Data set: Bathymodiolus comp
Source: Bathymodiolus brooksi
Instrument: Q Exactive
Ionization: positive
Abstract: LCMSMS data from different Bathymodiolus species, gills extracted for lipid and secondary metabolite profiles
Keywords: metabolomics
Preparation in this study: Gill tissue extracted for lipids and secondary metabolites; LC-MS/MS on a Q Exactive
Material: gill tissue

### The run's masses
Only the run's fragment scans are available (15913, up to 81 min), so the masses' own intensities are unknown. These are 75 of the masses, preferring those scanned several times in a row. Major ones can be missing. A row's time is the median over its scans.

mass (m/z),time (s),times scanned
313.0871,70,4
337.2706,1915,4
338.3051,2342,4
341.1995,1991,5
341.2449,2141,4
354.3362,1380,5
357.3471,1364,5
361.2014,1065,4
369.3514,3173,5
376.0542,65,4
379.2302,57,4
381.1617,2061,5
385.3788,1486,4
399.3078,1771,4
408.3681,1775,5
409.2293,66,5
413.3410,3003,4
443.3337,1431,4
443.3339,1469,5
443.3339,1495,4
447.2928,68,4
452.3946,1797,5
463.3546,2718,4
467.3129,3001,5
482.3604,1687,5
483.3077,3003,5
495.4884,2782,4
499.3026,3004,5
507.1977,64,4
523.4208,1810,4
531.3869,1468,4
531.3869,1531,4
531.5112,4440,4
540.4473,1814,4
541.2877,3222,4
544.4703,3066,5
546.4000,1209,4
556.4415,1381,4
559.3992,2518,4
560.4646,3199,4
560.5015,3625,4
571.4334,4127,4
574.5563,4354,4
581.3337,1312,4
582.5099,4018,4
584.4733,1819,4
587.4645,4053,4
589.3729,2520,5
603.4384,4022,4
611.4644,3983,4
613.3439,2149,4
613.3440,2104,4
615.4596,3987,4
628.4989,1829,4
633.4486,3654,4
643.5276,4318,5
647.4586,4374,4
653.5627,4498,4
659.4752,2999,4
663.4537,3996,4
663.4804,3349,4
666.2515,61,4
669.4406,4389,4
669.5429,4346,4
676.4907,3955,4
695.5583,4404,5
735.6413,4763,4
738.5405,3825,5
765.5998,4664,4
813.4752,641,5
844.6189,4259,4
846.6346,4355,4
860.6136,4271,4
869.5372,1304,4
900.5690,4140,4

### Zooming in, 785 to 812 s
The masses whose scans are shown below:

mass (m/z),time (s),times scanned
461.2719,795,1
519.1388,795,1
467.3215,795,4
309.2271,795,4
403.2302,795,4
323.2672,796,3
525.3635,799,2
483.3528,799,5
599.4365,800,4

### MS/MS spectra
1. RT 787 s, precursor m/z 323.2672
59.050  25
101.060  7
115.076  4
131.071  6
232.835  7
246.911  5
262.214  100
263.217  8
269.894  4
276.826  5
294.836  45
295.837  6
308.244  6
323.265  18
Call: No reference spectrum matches. Formula: undetermined. Low-mass fragments fit 101.060 C5H9O2+.

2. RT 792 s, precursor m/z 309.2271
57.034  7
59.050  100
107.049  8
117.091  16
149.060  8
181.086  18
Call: Ion C15H33O6+, likely [M+H]+ of C15H32O6; structure open. Likely class: Organooxygen compounds.
Structure candidates for C15H32O6 [M+H]+, most likely first: PPG (5), CC(O)COC(C)COC(C)COC(C)COC(C)CO (0.14) | CC(O)COCC(C)OC(C)COCC(C)OC(C)CO (0.05) | something else (0.81)
Peak assignments: m/z 57.034 C3H5O+ | m/z 59.050 C3H7O+ | m/z 107.049 C7H7O+ | m/z 117.091 C6H13O2+

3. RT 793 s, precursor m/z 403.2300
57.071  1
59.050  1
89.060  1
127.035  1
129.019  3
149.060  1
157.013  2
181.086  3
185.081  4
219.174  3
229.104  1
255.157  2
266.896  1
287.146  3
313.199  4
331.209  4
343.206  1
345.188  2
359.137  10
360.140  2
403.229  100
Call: Ion formula probably C18H36NaO8+.

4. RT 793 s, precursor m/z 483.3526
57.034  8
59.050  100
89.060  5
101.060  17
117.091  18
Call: PPG (8), C24H50O9, [M+H]+, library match (level 2). SMILES CC(O)COC(C)COC(C)COC(C)COC(C)COC(C)COC(C)COC(C)CO Isomers are not excluded.
Peak assignments: m/z 57.034 C3H5O+ | m/z 59.050 C3H7O+ | m/z 117.091 C6H13O2+

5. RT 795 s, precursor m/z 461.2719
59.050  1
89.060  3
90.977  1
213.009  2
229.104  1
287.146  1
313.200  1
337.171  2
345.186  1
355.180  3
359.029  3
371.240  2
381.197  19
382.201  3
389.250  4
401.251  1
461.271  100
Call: Ion formula probably C21H42NaO9+. The call may need more than this one scan.

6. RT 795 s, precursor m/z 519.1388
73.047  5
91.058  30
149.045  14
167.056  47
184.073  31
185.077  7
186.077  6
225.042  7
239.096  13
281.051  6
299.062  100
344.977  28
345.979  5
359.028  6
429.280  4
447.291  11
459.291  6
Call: Reads as siloxane background ion.

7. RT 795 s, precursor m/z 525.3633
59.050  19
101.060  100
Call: The ion is C26H53O10+.
Peak assignments: m/z 59.050 C3H7O+ | m/z 101.060 C5H9O2+

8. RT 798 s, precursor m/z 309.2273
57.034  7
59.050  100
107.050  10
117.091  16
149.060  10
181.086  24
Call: Ion C15H33O6+, likely [M+H]+ of C15H32O6; structure open.
Structure candidates for C15H32O6 [M+H]+, most likely first: PPG (5), CC(O)COC(C)COC(C)COC(C)COC(C)CO (0.14) | CC(O)COCC(C)OC(C)COCC(C)OC(C)CO (0.05) | something else (0.81)
Peak assignments: m/z 57.034 C3H5O+ | m/z 59.050 C3H7O+ | m/z 107.050 C7H7O+ | m/z 117.091 C6H13O2+

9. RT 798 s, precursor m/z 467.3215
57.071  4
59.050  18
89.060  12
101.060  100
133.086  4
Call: The ion is C23H47O9+.
Peak assignments: m/z 57.071 C4H9+ | m/z 59.050 C3H7O+ | m/z 89.060 C4H9O2+ | m/z 101.060 C5H9O2+ | m/z 133.086 C6H13O3+

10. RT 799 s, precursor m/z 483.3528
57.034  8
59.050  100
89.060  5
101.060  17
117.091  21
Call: PPG (8), C24H50O9, [M+H]+, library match (level 2). SMILES CC(O)COC(C)COC(C)COC(C)COC(C)COC(C)COC(C)COC(C)CO Stereochemistry is not determined.
Peak assignments: m/z 57.034 C3H5O+ | m/z 59.050 C3H7O+ | m/z 117.091 C6H13O2+

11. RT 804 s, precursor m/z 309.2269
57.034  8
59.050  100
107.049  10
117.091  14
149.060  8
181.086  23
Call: Ion C15H33O6+, likely [M+H]+ of C15H32O6; structure open. Likely class: Organooxygen compounds.
Structure candidates for C15H32O6 [M+H]+, most likely first: PPG (5), CC(O)COC(C)COC(C)COC(C)COC(C)CO (0.14) | CC(O)COCC(C)OC(C)COCC(C)OC(C)CO (0.05) | something else (0.81)
Peak assignments: m/z 57.034 C3H5O+ | m/z 59.050 C3H7O+ | m/z 107.049 C7H7O+ | m/z 117.091 C6H13O2+

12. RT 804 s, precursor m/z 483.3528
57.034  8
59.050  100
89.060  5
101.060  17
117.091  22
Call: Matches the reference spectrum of PPG (8). Formula C24H50O9, ion [M+H]+, structure CC(O)COC(C)COC(C)COC(C)COC(C)COC(C)COC(C)COC(C)CO. Regioisomers cannot be ruled out by MS2.
Peak assignments: m/z 57.034 C3H5O+ | m/z 59.050 C3H7O+ | m/z 117.091 C6H13O2+

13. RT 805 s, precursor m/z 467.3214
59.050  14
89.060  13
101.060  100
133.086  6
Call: Ion C23H47O9+, likely [M+H]+ of C23H46O9; structure open.
Structure candidates for C23H46O9 [M+H]+, most likely first: CC(=O)OC(C)COC(C)COC(C)COC(C)COC(C)COC(C)COC(C)CO (in silico) (0.10) | CC(=O)OCC(C)OCC(C)OCC(C)OCC(C)OCC(C)OCC(C)OCC(C)O (in silico) (0.04) | something else (0.86)
Peak assignments: m/z 59.050 C3H7O+ | m/z 89.060 C4H9O2+ | m/z 101.060 C5H9O2+ | m/z 133.086 C6H13O3+

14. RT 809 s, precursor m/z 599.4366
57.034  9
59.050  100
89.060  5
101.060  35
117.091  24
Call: Tentatively CC(O)COC(C)COC(C)COC(C)COC(C)COCC(C)OCC(C)OCC(C)OCC(C)OCC(C)O or a related isomer (C30H62O11, [M+H]+). Likely class: Organooxygen compounds.
Peak assignments: m/z 57.034 C3H5O+ | m/z 59.050 C3H7O+ | m/z 89.060 C4H9O2+ | m/z 101.060 C5H9O2+ | m/z 117.091 C6H13O2+

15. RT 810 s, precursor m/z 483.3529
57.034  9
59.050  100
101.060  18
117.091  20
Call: C24H50O9, seen as [M+H]+. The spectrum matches PPG (8), CC(O)COC(C)COC(C)COC(C)COC(C)COC(C)COC(C)COC(C)CO (MSI level 2).
Peak assignments: m/z 57.034 C3H5O+ | m/z 59.050 C3H7O+ | m/z 117.091 C6H13O2+

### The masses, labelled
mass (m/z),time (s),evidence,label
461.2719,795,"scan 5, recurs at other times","tentatively C21H42NaO9+ (perhaps background, or a peak's tail)"
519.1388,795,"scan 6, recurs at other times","probably a siloxane background ion (perhaps background, or a peak's tail)"
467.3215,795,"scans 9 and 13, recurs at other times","probably C23H46O9 [M+H]+ (perhaps background, or a peak's tail)"
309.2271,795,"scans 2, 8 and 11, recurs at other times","probably C15H32O6 [M+H]+ (perhaps background, or a peak's tail)"
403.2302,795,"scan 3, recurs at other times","tentatively C18H36NaO8+ (perhaps background, or a peak's tail)"
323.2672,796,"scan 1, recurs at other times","unknown (perhaps background, or a peak's tail)"
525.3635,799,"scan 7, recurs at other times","C26H53O10+ (perhaps background, or a peak's tail)"
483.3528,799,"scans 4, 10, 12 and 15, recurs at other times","putatively PPG (8), C24H50O9 [M+H]+, usually a lab contaminant (perhaps background, or a peak's tail)"
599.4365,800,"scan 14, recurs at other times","tentatively CC(O)COC(C)COC(C)COC(C)COC(C)COCC(C)OCC(C)OCC(C)OCC(C)OCC(C)O or an isomer, C30H62O11 [M+H]+, usually a lab contaminant (perhaps background, or a peak's tail)"